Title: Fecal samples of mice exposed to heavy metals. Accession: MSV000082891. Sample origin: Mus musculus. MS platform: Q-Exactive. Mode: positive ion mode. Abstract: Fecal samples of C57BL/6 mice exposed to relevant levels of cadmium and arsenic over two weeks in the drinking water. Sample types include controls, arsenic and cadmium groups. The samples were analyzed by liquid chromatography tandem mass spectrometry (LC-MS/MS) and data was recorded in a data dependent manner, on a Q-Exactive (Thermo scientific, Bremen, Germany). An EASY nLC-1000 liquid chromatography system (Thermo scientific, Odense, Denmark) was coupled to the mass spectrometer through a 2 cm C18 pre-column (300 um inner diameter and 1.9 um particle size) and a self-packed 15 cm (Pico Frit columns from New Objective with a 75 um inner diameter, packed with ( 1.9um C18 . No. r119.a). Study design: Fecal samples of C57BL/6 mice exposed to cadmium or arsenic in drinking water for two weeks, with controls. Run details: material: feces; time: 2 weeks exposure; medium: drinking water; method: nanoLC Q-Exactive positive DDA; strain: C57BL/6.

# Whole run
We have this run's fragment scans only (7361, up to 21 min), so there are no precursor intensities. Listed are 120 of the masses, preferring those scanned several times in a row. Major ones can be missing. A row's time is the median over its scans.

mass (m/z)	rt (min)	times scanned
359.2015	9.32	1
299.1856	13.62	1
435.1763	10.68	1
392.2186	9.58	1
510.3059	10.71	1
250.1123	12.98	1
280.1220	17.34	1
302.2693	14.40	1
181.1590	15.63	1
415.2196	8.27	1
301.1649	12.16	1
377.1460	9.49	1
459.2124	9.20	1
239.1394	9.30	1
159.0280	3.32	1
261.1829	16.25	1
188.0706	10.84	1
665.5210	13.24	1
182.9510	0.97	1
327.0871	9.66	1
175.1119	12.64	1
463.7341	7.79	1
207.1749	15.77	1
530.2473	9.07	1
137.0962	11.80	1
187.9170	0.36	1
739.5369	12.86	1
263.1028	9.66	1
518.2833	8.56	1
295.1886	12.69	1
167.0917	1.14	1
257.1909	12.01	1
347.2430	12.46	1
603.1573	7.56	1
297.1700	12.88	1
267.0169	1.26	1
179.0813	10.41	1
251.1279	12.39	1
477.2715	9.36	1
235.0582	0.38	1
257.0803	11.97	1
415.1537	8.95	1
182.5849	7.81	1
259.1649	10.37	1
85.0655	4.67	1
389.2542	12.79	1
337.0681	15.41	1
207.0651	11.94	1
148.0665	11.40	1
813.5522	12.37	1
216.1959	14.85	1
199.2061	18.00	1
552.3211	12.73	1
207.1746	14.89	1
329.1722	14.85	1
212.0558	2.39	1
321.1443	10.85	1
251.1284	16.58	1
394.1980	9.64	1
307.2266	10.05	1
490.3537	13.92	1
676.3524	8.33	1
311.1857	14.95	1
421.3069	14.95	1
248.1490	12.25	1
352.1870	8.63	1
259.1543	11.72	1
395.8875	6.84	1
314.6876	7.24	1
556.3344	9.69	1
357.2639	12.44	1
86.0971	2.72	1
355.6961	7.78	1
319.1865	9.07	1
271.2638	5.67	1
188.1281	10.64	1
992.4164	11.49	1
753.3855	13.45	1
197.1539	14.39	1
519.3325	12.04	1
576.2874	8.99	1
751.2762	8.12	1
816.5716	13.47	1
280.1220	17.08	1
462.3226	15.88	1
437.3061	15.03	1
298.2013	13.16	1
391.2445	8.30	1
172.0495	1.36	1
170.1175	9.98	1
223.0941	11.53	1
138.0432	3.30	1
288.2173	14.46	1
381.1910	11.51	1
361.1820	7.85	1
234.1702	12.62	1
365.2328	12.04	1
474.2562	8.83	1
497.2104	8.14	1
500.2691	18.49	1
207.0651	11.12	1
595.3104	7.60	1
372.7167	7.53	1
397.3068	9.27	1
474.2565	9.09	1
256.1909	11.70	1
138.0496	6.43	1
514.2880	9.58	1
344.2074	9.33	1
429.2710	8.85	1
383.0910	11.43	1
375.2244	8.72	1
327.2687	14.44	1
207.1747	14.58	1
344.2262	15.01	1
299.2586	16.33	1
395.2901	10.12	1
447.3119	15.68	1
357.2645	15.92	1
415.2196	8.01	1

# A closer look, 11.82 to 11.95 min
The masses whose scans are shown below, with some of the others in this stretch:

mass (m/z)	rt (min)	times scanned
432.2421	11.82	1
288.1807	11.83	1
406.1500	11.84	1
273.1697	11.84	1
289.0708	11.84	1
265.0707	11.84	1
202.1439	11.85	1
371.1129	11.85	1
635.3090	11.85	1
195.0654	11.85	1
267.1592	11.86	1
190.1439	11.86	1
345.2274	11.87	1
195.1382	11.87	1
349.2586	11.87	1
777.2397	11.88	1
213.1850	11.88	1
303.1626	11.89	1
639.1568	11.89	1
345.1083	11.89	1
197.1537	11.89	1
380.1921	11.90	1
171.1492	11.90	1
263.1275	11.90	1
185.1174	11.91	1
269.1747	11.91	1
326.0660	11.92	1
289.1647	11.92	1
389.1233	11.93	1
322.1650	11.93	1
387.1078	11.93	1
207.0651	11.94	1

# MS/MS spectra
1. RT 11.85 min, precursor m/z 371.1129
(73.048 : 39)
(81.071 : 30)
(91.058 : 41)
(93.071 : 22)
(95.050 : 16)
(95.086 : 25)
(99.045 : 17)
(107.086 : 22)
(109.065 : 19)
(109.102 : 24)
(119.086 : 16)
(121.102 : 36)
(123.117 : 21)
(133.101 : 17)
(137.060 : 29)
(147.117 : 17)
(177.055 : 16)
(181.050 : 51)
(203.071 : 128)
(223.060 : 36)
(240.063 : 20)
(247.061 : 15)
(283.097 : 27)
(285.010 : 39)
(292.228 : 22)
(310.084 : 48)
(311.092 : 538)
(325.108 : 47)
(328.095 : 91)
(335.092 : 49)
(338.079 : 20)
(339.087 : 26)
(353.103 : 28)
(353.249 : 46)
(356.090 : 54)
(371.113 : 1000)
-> Ion formula C20H19O7+; adduct and structure open.
Peak assignments: 81.071 C6H9+; 93.071 C7H9+; 95.086 C7H11+; 107.086 C8H11+; 109.102 C8H13+; 121.102 C9H13+; 137.060 C8H9O2+; 181.050 C9H9O4+ (loss of C11H10O3); 203.071 C12H11O3+ (loss of C8H8O4); 223.060 C11H11O5+ (loss of C9H8O2); 283.097 C17H15O4+ (loss of C3H4O3); 311.092 C18H15O5+ (loss of C2H4O2); 325.108 C19H17O5+ (loss of CH2O2); 328.095 C18H16O6+•; 335.092 C20H15O5+ (loss of 2 H2O); 339.087 C19H15O6+ (loss of CH4O); 353.103 C20H17O6+ (loss of H2O); 356.090 C19H16O7+•; 371.113 precursor

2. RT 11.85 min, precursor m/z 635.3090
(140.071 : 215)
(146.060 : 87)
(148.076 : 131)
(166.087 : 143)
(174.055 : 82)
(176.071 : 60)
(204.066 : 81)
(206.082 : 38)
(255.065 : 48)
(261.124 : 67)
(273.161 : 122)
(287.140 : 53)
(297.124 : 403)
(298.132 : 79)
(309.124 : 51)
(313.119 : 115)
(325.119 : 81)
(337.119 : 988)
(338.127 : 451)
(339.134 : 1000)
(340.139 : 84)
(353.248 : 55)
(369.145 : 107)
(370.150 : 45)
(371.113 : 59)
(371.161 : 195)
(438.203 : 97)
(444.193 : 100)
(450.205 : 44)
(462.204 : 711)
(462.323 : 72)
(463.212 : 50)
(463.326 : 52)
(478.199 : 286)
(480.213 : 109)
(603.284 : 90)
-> C34H43N4O8+; most likely C34H42N4O8 as [M+H]+. No structure assigned.
Structure candidates for C34H42N4O8 [M+H]+, most likely first: CCC1=C(C)C(Cc2[nH]c(C3c4[nH]c(CC5NC(=O)C(C)=C5CCO)c(C)c4C(=O)C3C(=O)OC)c(CCC(=O)O)c2C)NC1=O (in silico): 0.21; not listed: 0.79
Peak assignments: 140.071 C7H10NO2+; 146.060 C9H8NO+; 148.076 C9H10NO+; 166.087 C9H12NO2+; 174.055 C10H8NO2+; 176.071 C10H10NO2+; 204.066 C11H10NO3+; 261.124 C14H17N2O3+; 273.161 C16H21N2O2+; 287.140 C16H19N2O3+; 297.124 C17H17N2O3+; 309.124 C18H17N2O3+; 313.119 C17H17N2O4+; 325.119 C18H17N2O4+; 337.119 C19H17N2O4+; 338.127 C16H20NO7+; 339.134 C19H19N2O4+; 353.248 C24H33O2+; 369.145 C20H21N2O5+; 371.113 C20H19O7+; 371.161 C20H23N2O5+; 438.203 C24H28N3O5+ (loss of C10H15NO3); 444.193 C26H26N3O4+ (loss of C8H17NO4); 450.205 C25H28N3O5+ (loss of C9H15NO3); 462.204 C26H28N3O5+ (loss of C8H15NO3); 463.212 C28H31O6+ (loss of C6H12N4O2); 478.199 C26H28N3O6+ (loss of C8H15NO2); 480.213 C26H30N3O6+ (loss of C8H13NO2); 603.284 C33H39N4O7+ (loss of CH4O)

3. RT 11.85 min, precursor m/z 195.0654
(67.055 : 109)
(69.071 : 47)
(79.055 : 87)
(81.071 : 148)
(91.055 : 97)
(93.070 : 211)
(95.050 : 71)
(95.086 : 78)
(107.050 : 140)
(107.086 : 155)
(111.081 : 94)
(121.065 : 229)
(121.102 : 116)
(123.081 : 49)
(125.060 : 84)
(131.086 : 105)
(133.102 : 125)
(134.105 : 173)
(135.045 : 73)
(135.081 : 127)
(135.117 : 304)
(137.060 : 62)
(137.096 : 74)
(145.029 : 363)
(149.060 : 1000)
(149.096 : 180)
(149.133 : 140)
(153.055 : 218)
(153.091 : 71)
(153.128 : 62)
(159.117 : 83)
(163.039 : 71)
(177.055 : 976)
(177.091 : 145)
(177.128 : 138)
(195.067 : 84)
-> Ion formula C10H11O4+; adduct and structure open.
Peak assignments: 67.055 C5H7+ (loss of C5H4O4); 79.055 C6H7+ (loss of C4H4O4); 81.071 C6H9+ (loss of C4H2O4); 91.055 C7H7+ (loss of C3H4O4); 93.070 C7H9+ (loss of C3H2O4); 95.050 C6H7O+ (loss of C4H4O3); 95.086 C7H11+ (loss of C3O4); 107.050 C7H7O+ (loss of C3H4O3); 107.086 C8H11+ (loss of C2O4); 111.081 C7H11O+ (loss of C3O3); 121.065 C8H9O+ (loss of C2H2O3); 123.081 C8H11O+ (loss of C2O3); 125.060 C7H9O2+ (loss of C3H2O2); 135.045 C8H7O2+ (loss of C2H4O2); 137.060 C8H9O2+ (loss of C2H2O2); 145.029 C9H5O2+; 149.060 C9H9O2+ (loss of CH2O2); 153.055 C8H9O3+ (loss of C2H2O); 163.039 C9H7O3+ (loss of CH4O); 177.055 C10H9O3+ (loss of H2O); 195.067 precursor

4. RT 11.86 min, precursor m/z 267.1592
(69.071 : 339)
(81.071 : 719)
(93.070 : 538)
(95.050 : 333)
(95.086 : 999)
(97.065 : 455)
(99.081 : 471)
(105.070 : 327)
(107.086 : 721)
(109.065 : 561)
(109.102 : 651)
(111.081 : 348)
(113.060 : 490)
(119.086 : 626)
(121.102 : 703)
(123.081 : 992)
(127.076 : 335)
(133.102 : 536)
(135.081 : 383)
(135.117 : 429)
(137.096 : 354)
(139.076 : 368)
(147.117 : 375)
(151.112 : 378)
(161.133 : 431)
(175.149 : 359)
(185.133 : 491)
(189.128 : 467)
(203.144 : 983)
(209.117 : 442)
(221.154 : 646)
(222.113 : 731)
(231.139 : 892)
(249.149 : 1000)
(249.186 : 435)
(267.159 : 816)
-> Ion formula C15H23O4+; adduct and structure open.
Peak assignments: 69.071 C5H9+ (loss of C10H14O4); 81.071 C6H9+ (loss of C9H14O4); 93.070 C7H9+ (loss of C8H14O4); 95.050 C6H7O+ (loss of C9H16O3); 95.086 C7H11+ (loss of C8H12O4); 97.065 C6H9O+ (loss of C9H14O3); 99.081 C6H11O+ (loss of C9H12O3); 105.070 C8H9+ (loss of C7H14O4); 107.086 C8H11+ (loss of C7H12O4); 109.065 C7H9O+ (loss of C8H14O3); 109.102 C8H13+ (loss of C7H10O4); 111.081 C7H11O+ (loss of C8H12O3); 113.060 C6H9O2+ (loss of C9H14O2); 119.086 C9H11+ (loss of C6H12O4); 121.102 C9H13+ (loss of C6H10O4); 123.081 C8H11O+ (loss of C7H12O3); 127.076 C7H11O2+ (loss of C8H12O2); 133.102 C10H13+ (loss of C5H10O4); 135.081 C9H11O+ (loss of C6H12O3); 135.117 C10H15+ (loss of C5H8O4); 137.096 C9H13O+ (loss of C6H10O3); 139.076 C8H11O2+ (loss of C7H12O2); 147.117 C11H15+ (loss of C4H8O4); 151.112 C10H15O+ (loss of C5H8O3); 161.133 C12H17+ (loss of C3H6O4); 175.149 C13H19+ (loss of C2H4O4); 185.133 C14H17+; 189.128 C13H17O+ (loss of C2H6O3); 203.144 C14H19O+ (loss of CH2O2 + H2O); 209.117 C12H17O3+ (loss of C3H6O); 221.154 C14H21O2+ (loss of CH2O2); 231.139 C15H19O2+ (loss of 2 H2O); 249.149 C15H21O3+ (loss of H2O); 267.159 precursor

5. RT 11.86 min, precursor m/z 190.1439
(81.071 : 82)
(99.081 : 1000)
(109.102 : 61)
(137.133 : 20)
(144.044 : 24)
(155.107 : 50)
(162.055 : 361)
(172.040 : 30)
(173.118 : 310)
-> C9H20NO3+; most likely C9H16O3 as [M+NH4]+. No structure assigned.
Peak assignments: 81.071 C6H9+; 99.081 C6H11O+ (loss of C3H9NO2); 109.102 C8H13+; 155.107 C9H15O2+ (loss of H2O + NH3); 173.118 C9H17O3+ (loss of NH3)

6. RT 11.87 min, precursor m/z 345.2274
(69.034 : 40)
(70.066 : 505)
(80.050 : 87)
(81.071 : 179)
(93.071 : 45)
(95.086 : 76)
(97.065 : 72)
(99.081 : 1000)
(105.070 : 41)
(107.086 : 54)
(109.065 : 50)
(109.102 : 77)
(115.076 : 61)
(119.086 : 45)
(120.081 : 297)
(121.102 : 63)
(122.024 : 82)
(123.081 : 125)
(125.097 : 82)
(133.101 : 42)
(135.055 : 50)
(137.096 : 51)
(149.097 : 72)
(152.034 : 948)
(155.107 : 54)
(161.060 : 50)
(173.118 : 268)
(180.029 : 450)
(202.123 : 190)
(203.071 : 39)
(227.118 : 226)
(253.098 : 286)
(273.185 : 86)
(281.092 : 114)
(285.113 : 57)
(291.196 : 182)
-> Elutes with scan 5, and the two masses fit one molecule, C9H16O3, as [M+NH4]+ there and [2M+H]+ here. Going by this scan only: Precursor loses 3 H2O to 291.196. Small ions: 121.102 C9H13+, 120.081 C8H10N+, 115.076 C6H11O2+, 109.102 C8H13+, 109.065 C7H9O+, 107.086 C8H11+, 99.081 C6H11O+, 97.065 C6H9O+, 95.086 C7H11+, 81.071 C6H9+, 80.050 C5H6N+, 70.066 C4H8N+. Possible markers: 120.081 (phenylalanine immonium), 70.066 (proline immonium).

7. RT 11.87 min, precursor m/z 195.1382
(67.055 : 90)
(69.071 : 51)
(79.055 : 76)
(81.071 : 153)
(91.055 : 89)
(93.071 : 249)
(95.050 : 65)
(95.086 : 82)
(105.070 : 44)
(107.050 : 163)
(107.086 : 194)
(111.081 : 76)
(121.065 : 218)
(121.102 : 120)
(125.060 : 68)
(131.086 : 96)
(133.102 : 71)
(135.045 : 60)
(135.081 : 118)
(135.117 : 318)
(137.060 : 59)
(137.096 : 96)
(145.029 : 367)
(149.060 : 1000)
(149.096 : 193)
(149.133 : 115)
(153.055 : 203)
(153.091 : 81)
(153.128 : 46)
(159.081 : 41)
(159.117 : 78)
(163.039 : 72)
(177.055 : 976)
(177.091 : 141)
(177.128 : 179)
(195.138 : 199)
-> Ion formula C12H19O2+; adduct and structure open.

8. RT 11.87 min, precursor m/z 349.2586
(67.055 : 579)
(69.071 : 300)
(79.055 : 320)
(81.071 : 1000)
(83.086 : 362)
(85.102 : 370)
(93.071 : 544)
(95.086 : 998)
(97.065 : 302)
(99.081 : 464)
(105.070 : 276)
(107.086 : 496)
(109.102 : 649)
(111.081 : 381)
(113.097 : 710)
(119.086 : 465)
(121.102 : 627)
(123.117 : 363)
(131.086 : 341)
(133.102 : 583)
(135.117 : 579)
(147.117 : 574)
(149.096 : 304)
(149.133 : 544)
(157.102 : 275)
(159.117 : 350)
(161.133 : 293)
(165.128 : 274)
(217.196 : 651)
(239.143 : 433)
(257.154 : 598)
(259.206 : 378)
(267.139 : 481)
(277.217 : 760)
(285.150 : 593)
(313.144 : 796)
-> Small ions: 149.133 C11H17+, 147.117 C11H15+, 135.117 C10H15+, 133.102 C10H13+, 131.086 C10H11+, 123.117 C9H15+, 121.102 C9H13+, 119.086 C9H11+, 113.097 C7H13O+, 111.081 C7H11O+, 109.102 C8H13+, 107.086 C8H11+, 105.070 C8H9+, 99.081 C6H11O+, 97.065 C6H9O+, 95.086 C7H11+, 93.071 C7H9+, 85.102 C6H13+, 83.086 C6H11+, 81.071 C6H9+, 79.055 C6H7+, 69.071 C5H9+, 67.055 C5H7+.

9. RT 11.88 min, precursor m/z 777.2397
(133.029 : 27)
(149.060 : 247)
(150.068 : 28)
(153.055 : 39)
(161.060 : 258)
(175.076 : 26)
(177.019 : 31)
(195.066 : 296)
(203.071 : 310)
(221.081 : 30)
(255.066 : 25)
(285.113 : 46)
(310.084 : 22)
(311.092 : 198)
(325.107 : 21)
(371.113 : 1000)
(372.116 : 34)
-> Tentative composition C40H41O16+.
Peak assignments: 149.060 C9H9O2+; 161.060 C10H9O2+; 195.066 C10H11O4+; 203.071 C12H11O3+; 285.113 C17H17O4+; 311.092 C18H15O5+; 371.113 C20H19O7+

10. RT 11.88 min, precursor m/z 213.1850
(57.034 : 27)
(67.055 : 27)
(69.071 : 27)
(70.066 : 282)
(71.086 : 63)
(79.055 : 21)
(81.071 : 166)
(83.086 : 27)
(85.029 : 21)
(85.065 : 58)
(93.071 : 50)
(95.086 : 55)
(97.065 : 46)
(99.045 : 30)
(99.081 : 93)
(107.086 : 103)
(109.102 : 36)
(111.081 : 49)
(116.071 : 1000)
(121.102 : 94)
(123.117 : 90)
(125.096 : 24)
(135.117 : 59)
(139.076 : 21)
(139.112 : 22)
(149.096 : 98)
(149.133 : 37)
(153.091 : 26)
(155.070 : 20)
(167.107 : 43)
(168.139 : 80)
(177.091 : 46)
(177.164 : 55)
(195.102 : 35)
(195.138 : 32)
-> Small ions: 123.117 C9H15+, 99.081 C6H11O+, 95.086 C7H11+, 85.065 C5H9O+, 81.071 C6H9+, 71.086 C5H11+.

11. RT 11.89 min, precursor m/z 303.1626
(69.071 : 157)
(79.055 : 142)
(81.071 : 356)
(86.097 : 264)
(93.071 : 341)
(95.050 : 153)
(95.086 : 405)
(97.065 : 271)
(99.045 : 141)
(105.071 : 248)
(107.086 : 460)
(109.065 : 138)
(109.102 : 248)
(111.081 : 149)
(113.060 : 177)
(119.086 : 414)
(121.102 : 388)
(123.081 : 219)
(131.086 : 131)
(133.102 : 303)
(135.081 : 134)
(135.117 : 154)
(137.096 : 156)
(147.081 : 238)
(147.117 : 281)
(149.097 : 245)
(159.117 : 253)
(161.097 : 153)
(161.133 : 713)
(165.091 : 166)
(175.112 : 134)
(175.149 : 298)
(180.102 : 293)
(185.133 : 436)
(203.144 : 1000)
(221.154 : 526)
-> Small ions: 161.133 C12H17+, 159.117 C12H15+, 147.117 C11H15+, 135.117 C10H15+, 133.102 C10H13+, 131.086 C10H11+, 121.102 C9H13+, 119.086 C9H11+, 111.081 C7H11O+, 109.102 C8H13+, 109.065 C7H9O+, 107.086 C8H11+, 105.071 C8H9+, 99.045 C5H7O2+, 97.065 C6H9O+, 95.086 C7H11+, 95.050 C6H7O+, 93.071 C7H9+, 86.097 C5H12N+, 81.071 C6H9+, 79.055 C6H7+, 69.071 C5H9+. Possible markers: 86.097 (leucine or isoleucine immonium).

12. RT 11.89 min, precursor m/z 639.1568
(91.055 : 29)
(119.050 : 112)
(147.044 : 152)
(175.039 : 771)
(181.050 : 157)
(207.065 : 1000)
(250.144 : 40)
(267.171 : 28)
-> Ion formula C28H31O17+; adduct and structure open.
Peak assignments: 119.050 C8H7O+; 147.044 C9H7O2+; 175.039 C10H7O3+; 181.050 C9H9O4+; 207.065 C11H11O4+

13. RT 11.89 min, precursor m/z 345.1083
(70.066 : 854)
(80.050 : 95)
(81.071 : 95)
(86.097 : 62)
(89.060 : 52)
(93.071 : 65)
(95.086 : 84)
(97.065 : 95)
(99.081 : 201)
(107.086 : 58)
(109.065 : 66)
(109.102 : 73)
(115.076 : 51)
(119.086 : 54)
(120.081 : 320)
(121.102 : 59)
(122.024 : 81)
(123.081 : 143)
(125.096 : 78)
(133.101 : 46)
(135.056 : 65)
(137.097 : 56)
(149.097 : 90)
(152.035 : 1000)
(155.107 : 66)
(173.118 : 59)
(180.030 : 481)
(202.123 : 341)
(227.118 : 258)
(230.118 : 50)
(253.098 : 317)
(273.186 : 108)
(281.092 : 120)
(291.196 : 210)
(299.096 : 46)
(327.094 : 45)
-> C17H17N2O6+; most likely C17H16N2O6 as [M+H]+. No structure assigned.
Peak assignments: 70.066 C4H8N+; 80.050 C5H6N+; 81.071 C6H9+; 89.060 C4H9O2+; 93.071 C7H9+; 95.086 C7H11+; 97.065 C6H9O+; 99.081 C6H11O+; 107.086 C8H11+; 109.065 C7H9O+; 115.076 C6H11O2+; 119.086 C9H11+; 120.081 C8H10N+; 121.102 C9H13+; 122.024 C6H4NO2+; 123.081 C8H11O+; 133.101 C10H13+; 135.056 C7H7N2O+; 137.097 C9H13O+; 149.097 C10H13O+ (loss of C7H4N2O5); 152.035 C7H6NO3+ (loss of C10H11NO3); 180.030 C8H6NO4+ (loss of C9H11NO2); 227.118 C14H15N2O+ (loss of C3H2O5); 230.118 C14H16NO2+ (loss of C3HNO4); 253.098 C15H13N2O2+ (loss of C2H4O4); 281.092 C13H15NO6+•

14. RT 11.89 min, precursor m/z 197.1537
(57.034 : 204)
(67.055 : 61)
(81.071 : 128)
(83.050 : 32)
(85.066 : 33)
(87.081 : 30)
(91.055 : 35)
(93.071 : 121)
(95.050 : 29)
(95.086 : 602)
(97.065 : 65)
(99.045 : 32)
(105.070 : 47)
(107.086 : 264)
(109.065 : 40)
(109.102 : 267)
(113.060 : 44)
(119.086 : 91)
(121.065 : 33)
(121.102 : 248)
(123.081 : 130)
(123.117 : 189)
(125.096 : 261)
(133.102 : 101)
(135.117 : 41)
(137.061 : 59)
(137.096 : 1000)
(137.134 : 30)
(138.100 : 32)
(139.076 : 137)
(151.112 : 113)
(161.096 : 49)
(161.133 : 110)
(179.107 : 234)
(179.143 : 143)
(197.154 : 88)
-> C12H21O2+; most likely C12H20O2 as [M+H]+. No structure assigned.
Peak assignments: 57.034 C3H5O+ (loss of C9H16O); 67.055 C5H7+ (loss of C7H14O2); 81.071 C6H9+ (loss of C6H12O2); 93.071 C7H9+ (loss of C5H12O2); 95.086 C7H11+ (loss of C5H10O2); 97.065 C6H9O+ (loss of C6H12O); 105.070 C8H9+; 107.086 C8H11+ (loss of C4H10O2); 109.102 C8H13+ (loss of C4H8O2); 113.060 C6H9O2+ (loss of C6H12); 119.086 C9H11+; 121.102 C9H13+ (loss of C3H8O2); 123.081 C8H11O+ (loss of C4H10O); 123.117 C9H15+ (loss of C3H6O2); 125.096 C8H13O+ (loss of C4H8O); 133.102 C10H13+; 135.117 C10H15+ (loss of C2H6O2); 137.096 C9H13O+ (loss of C3H8O); 139.076 C8H11O2+ (loss of C4H10); 151.112 C10H15O+ (loss of C2H6O); 161.133 C12H17+ (loss of 2 H2O); 179.143 C12H19O+ (loss of H2O); 197.154 precursor

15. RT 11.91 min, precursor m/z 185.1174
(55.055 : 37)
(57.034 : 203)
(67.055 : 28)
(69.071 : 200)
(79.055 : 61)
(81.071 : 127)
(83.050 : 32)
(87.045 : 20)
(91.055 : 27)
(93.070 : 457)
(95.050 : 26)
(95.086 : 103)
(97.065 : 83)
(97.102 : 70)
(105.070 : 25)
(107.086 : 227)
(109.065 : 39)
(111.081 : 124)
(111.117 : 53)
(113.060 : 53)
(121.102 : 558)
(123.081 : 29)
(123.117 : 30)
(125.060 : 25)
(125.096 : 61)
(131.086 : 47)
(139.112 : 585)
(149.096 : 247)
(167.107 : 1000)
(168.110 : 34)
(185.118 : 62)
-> Ion formula C10H17O3+; adduct and structure open.
Peak assignments: 57.034 C3H5O+ (loss of C7H12O2); 69.071 C5H9+ (loss of C5H8O3); 79.055 C6H7+ (loss of C4H10O3); 81.071 C6H9+ (loss of C4H8O3); 93.070 C7H9+ (loss of C3H8O3); 95.086 C7H11+ (loss of C3H6O3); 97.065 C6H9O+ (loss of C4H8O2); 97.102 C7H13+ (loss of C3H4O3); 107.086 C8H11+ (loss of C2H6O3); 111.081 C7H11O+ (loss of C3H6O2); 111.117 C8H15+ (loss of C2H2O3); 113.060 C6H9O2+ (loss of C4H8O); 121.102 C9H13+ (loss of CH2O2 + H2O); 125.096 C8H13O+ (loss of C2H4O2); 131.086 C10H11+ (loss of 3 H2O); 139.112 C9H15O+ (loss of CH2O2); 149.096 C10H13O+ (loss of 2 H2O); 167.107 C10H15O2+ (loss of H2O); 185.118 precursor

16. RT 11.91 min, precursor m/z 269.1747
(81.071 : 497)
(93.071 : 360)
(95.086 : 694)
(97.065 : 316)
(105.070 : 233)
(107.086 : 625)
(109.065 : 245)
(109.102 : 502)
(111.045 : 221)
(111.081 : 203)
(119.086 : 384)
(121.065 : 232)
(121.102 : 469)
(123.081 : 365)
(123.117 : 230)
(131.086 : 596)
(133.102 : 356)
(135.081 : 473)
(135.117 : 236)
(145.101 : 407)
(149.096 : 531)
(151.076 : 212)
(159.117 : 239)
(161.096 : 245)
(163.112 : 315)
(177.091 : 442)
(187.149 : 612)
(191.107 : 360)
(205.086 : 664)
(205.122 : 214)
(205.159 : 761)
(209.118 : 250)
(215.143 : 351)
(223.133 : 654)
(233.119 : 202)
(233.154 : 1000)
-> Ion formula C15H25O4+; adduct and structure open.
Peak assignments: 81.071 C6H9+ (loss of C9H16O4); 93.071 C7H9+ (loss of C8H16O4); 95.086 C7H11+ (loss of C8H14O4); 97.065 C6H9O+ (loss of C9H16O3); 105.070 C8H9+ (loss of C7H16O4); 107.086 C8H11+ (loss of C7H14O4); 109.065 C7H9O+ (loss of C8H16O3); 109.102 C8H13+ (loss of C7H12O4); 111.045 C6H7O2+ (loss of C9H18O2); 111.081 C7H11O+ (loss of C8H14O3); 119.086 C9H11+ (loss of C6H14O4); 121.065 C8H9O+ (loss of C7H16O3); 121.102 C9H13+ (loss of C6H12O4); 123.081 C8H11O+ (loss of C7H14O3); 123.117 C9H15+ (loss of C6H10O4); 131.086 C10H11+; 133.102 C10H13+ (loss of C5H12O4); 135.081 C9H11O+ (loss of C6H14O3); 135.117 C10H15+ (loss of C5H10O4); 145.101 C11H13+; 149.096 C10H13O+ (loss of C5H12O3); 151.076 C9H11O2+ (loss of C6H14O2); 159.117 C12H15+; 163.112 C11H15O+ (loss of C4H10O3); 187.149 C14H19+; 191.107 C12H15O2+; 205.122 C13H17O2+; 205.159 C14H21O+ (loss of CH2O2 + H2O); 209.118 C12H17O3+ (loss of C3H8O); 215.143 C15H19O+ (loss of 3 H2O); 223.133 C13H19O3+ (loss of C2H6O); 233.154 C15H21O2+ (loss of 2 H2O)

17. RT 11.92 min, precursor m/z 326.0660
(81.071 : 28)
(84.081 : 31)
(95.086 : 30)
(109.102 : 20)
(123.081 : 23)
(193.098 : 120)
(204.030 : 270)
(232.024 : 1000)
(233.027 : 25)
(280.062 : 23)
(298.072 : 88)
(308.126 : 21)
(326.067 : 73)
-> Ranked ion formulas (unconfirmed): C9H16N3O8S+ 0.54. Top candidate: [M+H]+ of C9H15N3O8S. Assuming C9H16N3O8S+: peaks explained: 298.072 C8H16N3O7S+, 232.024 C3H10N3O7S+.

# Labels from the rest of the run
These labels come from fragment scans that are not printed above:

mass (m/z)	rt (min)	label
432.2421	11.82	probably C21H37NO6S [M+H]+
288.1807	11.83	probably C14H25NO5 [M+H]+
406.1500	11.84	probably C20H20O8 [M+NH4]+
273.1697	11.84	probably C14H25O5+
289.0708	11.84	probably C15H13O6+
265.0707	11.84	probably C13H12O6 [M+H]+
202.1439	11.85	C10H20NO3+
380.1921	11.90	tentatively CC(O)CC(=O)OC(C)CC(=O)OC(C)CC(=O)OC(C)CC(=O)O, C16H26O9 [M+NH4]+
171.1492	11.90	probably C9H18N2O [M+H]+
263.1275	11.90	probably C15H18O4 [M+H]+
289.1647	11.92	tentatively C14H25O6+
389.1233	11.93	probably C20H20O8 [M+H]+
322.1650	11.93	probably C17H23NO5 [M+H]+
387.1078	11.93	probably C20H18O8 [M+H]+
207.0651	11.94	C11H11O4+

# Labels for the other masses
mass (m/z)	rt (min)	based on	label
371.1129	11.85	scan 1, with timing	probably [M+H-H2O]+ of the molecule that gives 389.1233 (C20H20O8)
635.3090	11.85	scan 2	probably C34H42N4O8 [M+H]+
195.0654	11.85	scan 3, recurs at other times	C10H11O4+ (perhaps background, or a peak's tail)
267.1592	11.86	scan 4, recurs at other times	C15H23O4+ (perhaps background, or a peak's tail)
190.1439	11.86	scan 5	probably C9H16O3 [M+NH4]+
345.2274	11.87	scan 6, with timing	probably [2M+H]+ of the molecule that gives 190.1439 (C9H16O3)
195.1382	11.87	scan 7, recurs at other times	probably C12H19O2+ (perhaps background, or a peak's tail)
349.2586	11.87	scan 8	unassigned
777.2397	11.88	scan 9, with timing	probably [2M+H]+ of the molecule that gives 389.1233 (C20H20O8)
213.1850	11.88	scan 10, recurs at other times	unassigned (perhaps background, or a peak's tail)
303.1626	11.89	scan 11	unassigned
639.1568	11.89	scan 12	C28H31O17+
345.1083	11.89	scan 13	probably C17H16N2O6 [M+H]+
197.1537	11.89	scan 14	probably C12H20O2 [M+H]+
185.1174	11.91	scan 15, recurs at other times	C10H17O3+ (perhaps background, or a peak's tail)
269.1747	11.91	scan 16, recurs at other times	C15H25O4+ (perhaps background, or a peak's tail)
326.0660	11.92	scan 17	unassigned

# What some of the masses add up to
- At 11.86 min, 2 masses probably come from one molecule, C9H16O3: 190.1439 [M+NH4]+ and 345.2274 [2M+H]+.
- At 11.93 min, 3 masses probably come from one molecule, C20H20O8: 389.1233 [M+H]+, 371.1129 [M+H-H2O]+ and 777.2397 [2M+H]+.